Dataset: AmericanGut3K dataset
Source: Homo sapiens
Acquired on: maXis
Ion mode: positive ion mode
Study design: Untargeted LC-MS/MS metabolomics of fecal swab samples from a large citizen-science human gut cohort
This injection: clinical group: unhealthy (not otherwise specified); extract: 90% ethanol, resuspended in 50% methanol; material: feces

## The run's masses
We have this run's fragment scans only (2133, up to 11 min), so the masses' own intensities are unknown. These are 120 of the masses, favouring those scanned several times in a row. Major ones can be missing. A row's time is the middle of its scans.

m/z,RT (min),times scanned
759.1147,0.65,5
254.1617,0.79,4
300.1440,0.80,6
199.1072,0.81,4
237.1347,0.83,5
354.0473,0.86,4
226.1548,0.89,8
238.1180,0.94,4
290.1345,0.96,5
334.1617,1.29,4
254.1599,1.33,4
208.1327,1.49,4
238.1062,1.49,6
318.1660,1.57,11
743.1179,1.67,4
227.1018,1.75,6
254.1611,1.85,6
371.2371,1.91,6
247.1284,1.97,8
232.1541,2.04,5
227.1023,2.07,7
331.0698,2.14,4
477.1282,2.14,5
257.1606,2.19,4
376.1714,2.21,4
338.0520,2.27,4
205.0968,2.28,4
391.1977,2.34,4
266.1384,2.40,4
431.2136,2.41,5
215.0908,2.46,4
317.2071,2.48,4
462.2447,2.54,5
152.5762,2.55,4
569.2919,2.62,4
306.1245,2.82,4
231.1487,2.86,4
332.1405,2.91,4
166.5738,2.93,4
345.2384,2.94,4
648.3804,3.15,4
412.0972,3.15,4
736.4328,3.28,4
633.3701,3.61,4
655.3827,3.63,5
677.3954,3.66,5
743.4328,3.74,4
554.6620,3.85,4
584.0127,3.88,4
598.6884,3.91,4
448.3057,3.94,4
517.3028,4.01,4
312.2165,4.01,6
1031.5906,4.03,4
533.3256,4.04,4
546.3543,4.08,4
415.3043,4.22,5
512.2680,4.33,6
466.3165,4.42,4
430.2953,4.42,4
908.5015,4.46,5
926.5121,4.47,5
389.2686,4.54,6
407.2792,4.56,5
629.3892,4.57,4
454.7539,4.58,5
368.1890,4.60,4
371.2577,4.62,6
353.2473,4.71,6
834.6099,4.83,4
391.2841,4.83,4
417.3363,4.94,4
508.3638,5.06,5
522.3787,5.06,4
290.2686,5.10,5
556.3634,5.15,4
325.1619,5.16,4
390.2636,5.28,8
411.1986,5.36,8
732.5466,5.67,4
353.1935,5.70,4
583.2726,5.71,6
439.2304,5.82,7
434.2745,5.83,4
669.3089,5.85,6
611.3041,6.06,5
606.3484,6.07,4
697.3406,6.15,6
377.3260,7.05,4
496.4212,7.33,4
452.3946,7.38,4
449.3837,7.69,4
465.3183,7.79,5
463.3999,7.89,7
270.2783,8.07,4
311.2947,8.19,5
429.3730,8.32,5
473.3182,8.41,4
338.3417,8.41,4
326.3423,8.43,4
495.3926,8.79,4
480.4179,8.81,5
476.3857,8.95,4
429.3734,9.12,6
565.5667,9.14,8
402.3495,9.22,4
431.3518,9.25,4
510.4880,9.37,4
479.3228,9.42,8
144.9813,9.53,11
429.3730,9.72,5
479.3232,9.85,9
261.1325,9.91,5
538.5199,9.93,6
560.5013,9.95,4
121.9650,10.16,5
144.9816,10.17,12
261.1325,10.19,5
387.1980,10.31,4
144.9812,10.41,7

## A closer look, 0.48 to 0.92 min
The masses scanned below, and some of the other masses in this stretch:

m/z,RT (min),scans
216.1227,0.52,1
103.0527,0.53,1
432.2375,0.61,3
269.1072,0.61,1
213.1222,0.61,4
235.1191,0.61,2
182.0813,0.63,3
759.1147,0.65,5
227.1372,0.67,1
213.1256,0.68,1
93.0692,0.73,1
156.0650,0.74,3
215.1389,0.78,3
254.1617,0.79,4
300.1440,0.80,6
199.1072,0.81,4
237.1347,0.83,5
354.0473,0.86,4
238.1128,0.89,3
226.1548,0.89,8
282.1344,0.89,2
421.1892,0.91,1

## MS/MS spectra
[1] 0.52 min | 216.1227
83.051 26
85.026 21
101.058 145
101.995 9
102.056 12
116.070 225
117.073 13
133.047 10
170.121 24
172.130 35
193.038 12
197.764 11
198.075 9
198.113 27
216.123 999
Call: Ion C10H18NO4+, likely [M+H]+ of C10H17NO4; structure open. Estimated probability 0.89. Class: Carboxylic acids and derivatives.
Peak assignments: 116.070 = C5H10NO2+ (loss of C5H8O2); 198.113 = C10H16NO3+ (loss of H2O); 216.123 = C10H18NO4+ precursor

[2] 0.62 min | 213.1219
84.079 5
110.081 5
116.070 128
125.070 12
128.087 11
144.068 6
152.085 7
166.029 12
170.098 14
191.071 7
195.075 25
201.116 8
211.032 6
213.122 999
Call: Tentative composition C10H17N2O3+. A better scan would help confirm this. Estimated probability 0.71.
Peak assignments: 116.070 = C5H10NO2+ (loss of C5H7NO); 125.070 = C6H9N2O+ (loss of C4H8O2); 213.122 = C10H17N2O3+ precursor

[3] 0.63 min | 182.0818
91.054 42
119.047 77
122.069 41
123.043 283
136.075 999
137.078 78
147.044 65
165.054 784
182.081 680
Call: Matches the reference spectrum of Tyrosine. Formula C9H11NO3, ion [M+H]+, structure NC(Cc1ccc(O)cc1)C(=O)O.
Peak assignments: 91.054 = C7H7+ (loss of C2H5NO3); 123.043 = C7H7O2+ (loss of C2H5NO); 136.075 = C8H10NO+ (loss of CH2O2); 147.044 = C9H7O2+ (loss of H2O + NH3); 165.054 = C9H9O3+ (loss of NH3); 182.081 = C9H12NO3+ precursor

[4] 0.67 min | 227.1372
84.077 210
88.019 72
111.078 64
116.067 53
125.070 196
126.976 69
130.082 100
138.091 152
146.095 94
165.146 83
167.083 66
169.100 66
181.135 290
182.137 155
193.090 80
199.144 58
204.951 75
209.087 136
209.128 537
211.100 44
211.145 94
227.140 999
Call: By mass alone: 138.091 C8H12NO+.

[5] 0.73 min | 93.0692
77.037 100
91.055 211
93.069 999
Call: Ion formula C7H9+; adduct and structure open. May be an in-source fragment.

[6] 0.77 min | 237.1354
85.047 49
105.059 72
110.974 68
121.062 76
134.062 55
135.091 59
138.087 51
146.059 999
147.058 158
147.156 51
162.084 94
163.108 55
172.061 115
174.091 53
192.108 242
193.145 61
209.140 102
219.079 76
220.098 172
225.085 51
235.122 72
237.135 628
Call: Neutral losses: CO to 209.140. By mass alone: 135.091 C8H11N2+.

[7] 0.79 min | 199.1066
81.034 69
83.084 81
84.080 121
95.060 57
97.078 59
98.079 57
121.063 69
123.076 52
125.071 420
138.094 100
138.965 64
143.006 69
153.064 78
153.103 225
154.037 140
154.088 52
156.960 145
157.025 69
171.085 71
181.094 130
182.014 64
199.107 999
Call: Tentative composition C9H15N2O3+. A better scan would help confirm this.

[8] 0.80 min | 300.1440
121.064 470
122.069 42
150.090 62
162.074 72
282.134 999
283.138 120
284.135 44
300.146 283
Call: Ion C14H22NO6+, likely [M+H]+ of C14H21NO6; structure open. Estimated probability 0.96.
Peak assignments: 121.064 = C8H9O+ (loss of C6H13NO5); 150.090 = C9H12NO+ (loss of C5H10O5); 282.134 = C14H20NO5+ (loss of H2O); 300.146 = C14H22NO6+ precursor
Possible structures for C14H21NO6 [M+H]+ (probability): Oc1ccc(CCNCC2(O)OCC(O)C(O)C2O)cc1 (in silico) 6%; OCC1OC(O)(CNCCc2ccc(O)cc2)C(O)C1O (in silico) 5%; not listed 89%

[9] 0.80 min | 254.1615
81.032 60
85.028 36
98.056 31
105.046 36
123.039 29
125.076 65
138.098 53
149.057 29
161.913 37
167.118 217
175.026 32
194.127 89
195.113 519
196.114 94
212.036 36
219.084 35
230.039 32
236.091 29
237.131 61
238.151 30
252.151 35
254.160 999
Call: Ion C11H20N5O2+, likely [M+H]+ of C11H19N5O2; structure open. A better scan would help confirm this. Estimated probability 0.70.
Peak assignments: 85.028 = C4H5O2+ (loss of C7H15N5); 167.118 = C9H15N2O+ (loss of C2H5N3O); 195.113 = C10H15N2O2+ (loss of CH5N3); 254.160 = C11H20N5O2+ precursor
Possible structures for C11H19N5O2 [M+H]+ (probability): Verpacamide A, NC(N)=NCCCC1NC(=O)C2CCCN2C1=O 29%; not listed 71%

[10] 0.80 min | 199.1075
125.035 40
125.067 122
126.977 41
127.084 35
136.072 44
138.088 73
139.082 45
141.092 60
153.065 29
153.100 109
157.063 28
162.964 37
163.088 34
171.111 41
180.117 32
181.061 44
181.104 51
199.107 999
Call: Tentative composition C9H15N2O3+.

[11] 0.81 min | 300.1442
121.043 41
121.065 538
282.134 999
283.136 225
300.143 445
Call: Neutral losses: H2O to 282.134. Formula candidates: C14H22NO6+ 0.93. The first would be C14H21NO6 as [M+H]+. Under C14H22NO6+: assigned product ions: 282.134 C14H20NO5+, 121.065 C8H9O+.

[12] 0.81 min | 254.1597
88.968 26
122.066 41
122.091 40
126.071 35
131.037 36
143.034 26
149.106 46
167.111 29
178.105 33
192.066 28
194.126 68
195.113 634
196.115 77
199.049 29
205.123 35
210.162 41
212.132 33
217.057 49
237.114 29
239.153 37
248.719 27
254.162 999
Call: Ion C11H20N5O2+, likely [M+H]+ of C11H19N5O2; structure open. A better scan would help confirm this. Estimated probability 0.73.
Peak assignments: 122.091 = C3H12N3O2+ (loss of C8H8N2); 195.113 = C10H15N2O2+ (loss of CH5N3); 254.162 = C11H20N5O2+ precursor
Possible structures for C11H19N5O2 [M+H]+ (probability): Verpacamide A, NC(N)=NCCCC1NC(=O)C2CCCN2C1=O 49%; not listed 51%

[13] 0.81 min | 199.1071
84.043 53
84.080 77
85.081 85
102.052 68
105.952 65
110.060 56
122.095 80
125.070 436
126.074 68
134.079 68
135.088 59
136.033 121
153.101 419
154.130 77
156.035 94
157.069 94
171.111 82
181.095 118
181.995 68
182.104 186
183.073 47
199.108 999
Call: Tentative composition C9H15N2O3+.

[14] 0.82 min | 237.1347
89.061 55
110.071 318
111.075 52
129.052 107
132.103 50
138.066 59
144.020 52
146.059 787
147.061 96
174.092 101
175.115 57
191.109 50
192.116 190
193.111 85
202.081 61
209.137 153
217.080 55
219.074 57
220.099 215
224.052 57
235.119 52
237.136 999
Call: Comes out with scan 9, and the two masses fit one molecule, C11H19N5O2, as [M+H]+ there and [M+H-NH3]+ here. So this ion is probably C11H17N4O2+.
Peak assignments: 110.071 = C5H8N3+ (loss of C6H9NO2); 138.066 = C6H8N3O+ (loss of C5H9NO); 146.059 = C9H8NO+ (loss of C2H9N3O); 237.136 = C11H17N4O2+ precursor

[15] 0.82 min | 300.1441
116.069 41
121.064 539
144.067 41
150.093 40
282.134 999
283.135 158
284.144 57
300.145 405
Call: Tentative composition C14H22NO6+. The call may need more than this one scan. Estimated probability 0.63.
Peak assignments: 121.064 = C8H9O+ (loss of C6H13NO5); 282.134 = C14H20NO5+ (loss of H2O); 300.145 = C14H22NO6+ precursor

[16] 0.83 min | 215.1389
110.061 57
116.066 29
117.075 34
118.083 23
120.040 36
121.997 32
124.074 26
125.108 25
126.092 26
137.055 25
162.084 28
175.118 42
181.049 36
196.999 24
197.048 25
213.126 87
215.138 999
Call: Tentative composition C10H19N2O3+. A better scan would help confirm this.

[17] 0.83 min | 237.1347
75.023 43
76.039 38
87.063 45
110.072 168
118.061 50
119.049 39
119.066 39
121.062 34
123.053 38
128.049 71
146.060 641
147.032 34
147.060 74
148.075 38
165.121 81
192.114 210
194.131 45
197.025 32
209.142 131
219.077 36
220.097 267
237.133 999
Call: Elutes with scan 9, and together they fit one molecule, C11H19N5O2, as [M+H]+ there and [M+H-NH3]+ here. So this ion is probably C11H17N4O2+.
Peak assignments: 76.039 = C2H6NO2+ (loss of C9H11N3); 118.061 = C3H8N3O2+ (loss of C8H9N); 119.049 = C8H7O+ (loss of C3H10N4O); 128.049 = C9H6N+; 146.060 = C9H8NO+ (loss of C2H9N3O); 148.075 = C9H10NO+ (loss of C2H7N3O); 237.133 = C11H17N4O2+ precursor

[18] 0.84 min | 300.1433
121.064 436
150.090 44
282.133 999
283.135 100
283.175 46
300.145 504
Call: Ion C14H22NO6+, likely [M+H]+ of C14H21NO6; structure open. Estimated probability 0.96.
Peak assignments: 121.064 = C8H9O+ (loss of C6H13NO5); 150.090 = C9H12NO+ (loss of C5H10O5); 282.133 = C14H20NO5+ (loss of H2O); 300.145 = C14H22NO6+ precursor
Possible structures for C14H21NO6 [M+H]+ (probability): Oc1ccc(CCNCC2(O)OCC(O)C(O)C2O)cc1 (in silico) 6%; OCC1OC(O)(CNCCc2ccc(O)cc2)C(O)C1O (in silico) 5%; not listed 89%

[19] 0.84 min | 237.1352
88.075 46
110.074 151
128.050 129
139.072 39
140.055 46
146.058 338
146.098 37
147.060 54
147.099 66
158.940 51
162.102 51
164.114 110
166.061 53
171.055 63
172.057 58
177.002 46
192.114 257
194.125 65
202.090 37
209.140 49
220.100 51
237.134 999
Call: Comes out with scan 9, and the two masses fit one molecule, C11H19N5O2, as [M+H]+ there and [M+H-NH3]+ here. That would make the ion C11H17N4O2+.

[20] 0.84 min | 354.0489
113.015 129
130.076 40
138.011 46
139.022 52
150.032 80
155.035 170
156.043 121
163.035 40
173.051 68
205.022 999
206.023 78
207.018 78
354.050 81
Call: Tentatively Famotidine sulfoxide, NC(N)=Nc1nc(CS(=O)CCC(N)=NS(N)(=O)=O)cs1 (C8H15N7O3S3, [M+H]+). Estimated probability 0.69.
Peak assignments: 150.032 = C3H8N3O2S+; 354.050 = C8H16N7O3S3+ precursor
Possible structures for C8H15N7O3S3 [M+H]+ (probability): Famotidine sulfoxide, NC(N)=Nc1nc(CS(=O)CCC(N)=NS(N)(=O)=O)cs1 69%; not listed 31%

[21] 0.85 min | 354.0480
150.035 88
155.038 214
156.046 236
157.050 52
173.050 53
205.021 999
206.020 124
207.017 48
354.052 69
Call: Tentatively Famotidine sulfoxide, NC(N)=Nc1nc(CS(=O)CCC(N)=NS(N)(=O)=O)cs1 (C8H15N7O3S3, [M+H]+). Estimated probability 0.69.
Peak assignments: 155.038 = C5H7N4S+ (loss of C3H9N3O3S2); 156.046 = C5H8N4S+•; 205.021 = C5H9N4OS2+ (loss of C3H7N3O2S)
Possible structures for C8H15N7O3S3 [M+H]+ (probability): Famotidine sulfoxide, NC(N)=Nc1nc(CS(=O)CCC(N)=NS(N)(=O)=O)cs1 69%; not listed 31%

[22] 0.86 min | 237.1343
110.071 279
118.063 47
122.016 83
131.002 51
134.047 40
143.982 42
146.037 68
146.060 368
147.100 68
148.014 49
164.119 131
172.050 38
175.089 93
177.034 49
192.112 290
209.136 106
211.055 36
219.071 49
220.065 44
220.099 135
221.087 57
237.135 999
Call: Elutes with scan 9, and the two masses fit one molecule, C11H19N5O2, as [M+H]+ there and [M+H-NH3]+ here. So this ion is probably C11H17N4O2+.
Peak assignments: 110.071 = C5H8N3+ (loss of C6H9NO2); 134.047 = C7H6N2O+•; 146.037 = C9H6O2+•; 146.060 = C9H8NO+ (loss of C2H9N3O); 192.112 = C10H14N3O+ (loss of CH3NO); 237.135 = C11H17N4O2+ precursor

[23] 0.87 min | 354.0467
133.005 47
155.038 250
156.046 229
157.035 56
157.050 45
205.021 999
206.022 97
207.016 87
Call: Tentatively Famotidine sulfoxide, NC(N)=Nc1nc(CS(=O)CCC(N)=NS(N)(=O)=O)cs1 (C8H15N7O3S3, [M+H]+). Estimated probability 0.69.
Peak assignments: 155.038 = C5H7N4S+ (loss of C3H9N3O3S2); 156.046 = C5H8N4S+•; 157.035 = C4H5N4O3+ (loss of C4H11N3S3); 205.021 = C5H9N4OS2+ (loss of C3H7N3O2S)
Possible structures for C8H15N7O3S3 [M+H]+ (probability): Famotidine sulfoxide, NC(N)=Nc1nc(CS(=O)CCC(N)=NS(N)(=O)=O)cs1 69%; not listed 31%

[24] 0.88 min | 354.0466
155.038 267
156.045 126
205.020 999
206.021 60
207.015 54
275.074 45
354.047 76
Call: Likely Famotidine sulfoxide, NC(N)=Nc1nc(CS(=O)CCC(N)=NS(N)(=O)=O)cs1 (C8H15N7O3S3, [M+H]+). Estimated probability 0.71.
Peak assignments: 155.038 = C5H7N4S+ from *Cc1csc(N=C(N)N)n1; 205.020 = C5H9N4OS2+ from *S(=O)Cc1csc(N=C(N)N)n1; 275.074 = C8H15N6OS2+ from *N=C(N)CCS(=O)Cc1csc(N=C(N)N)n1; 354.047 = C8H16N7O3S3+ precursor
Possible structures for C8H15N7O3S3 [M+H]+ (probability): Famotidine sulfoxide, NC(N)=Nc1nc(CS(=O)CCC(N)=NS(N)(=O)=O)cs1 71%; not listed 29%

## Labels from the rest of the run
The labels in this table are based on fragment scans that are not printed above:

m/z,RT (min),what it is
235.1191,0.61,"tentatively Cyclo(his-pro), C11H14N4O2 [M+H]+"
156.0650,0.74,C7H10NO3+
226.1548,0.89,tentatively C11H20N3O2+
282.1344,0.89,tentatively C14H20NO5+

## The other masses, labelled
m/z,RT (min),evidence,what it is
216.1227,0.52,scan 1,probably C10H17NO4 [M+H]+
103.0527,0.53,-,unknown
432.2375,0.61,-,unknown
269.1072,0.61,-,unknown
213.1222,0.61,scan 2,tentatively C10H17N2O3+
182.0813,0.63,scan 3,"putatively Tyrosine, C9H11NO3 [M+H]+"
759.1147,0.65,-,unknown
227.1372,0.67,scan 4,unknown
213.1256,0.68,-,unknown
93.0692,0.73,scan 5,probably C7H9+
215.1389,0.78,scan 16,tentatively C10H19N2O3+
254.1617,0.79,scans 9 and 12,probably C11H19N5O2 [M+H]+
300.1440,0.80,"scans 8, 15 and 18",probably C14H21NO6 [M+H]+
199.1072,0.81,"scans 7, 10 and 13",tentatively C9H15N2O3+
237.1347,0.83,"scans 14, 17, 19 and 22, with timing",probably [M+H-NH3]+ of the molecule that gives 254.1617 (C11H19N5O2)
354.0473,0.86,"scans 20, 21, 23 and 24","likely Famotidine sulfoxide, C8H15N7O3S3 [M+H]+"
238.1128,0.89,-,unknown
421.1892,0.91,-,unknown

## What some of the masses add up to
- At 0.79 min, 2 masses probably come from one molecule, C11H19N5O2: 254.1617 [M+H]+ and 237.1347 [M+H-NH3]+.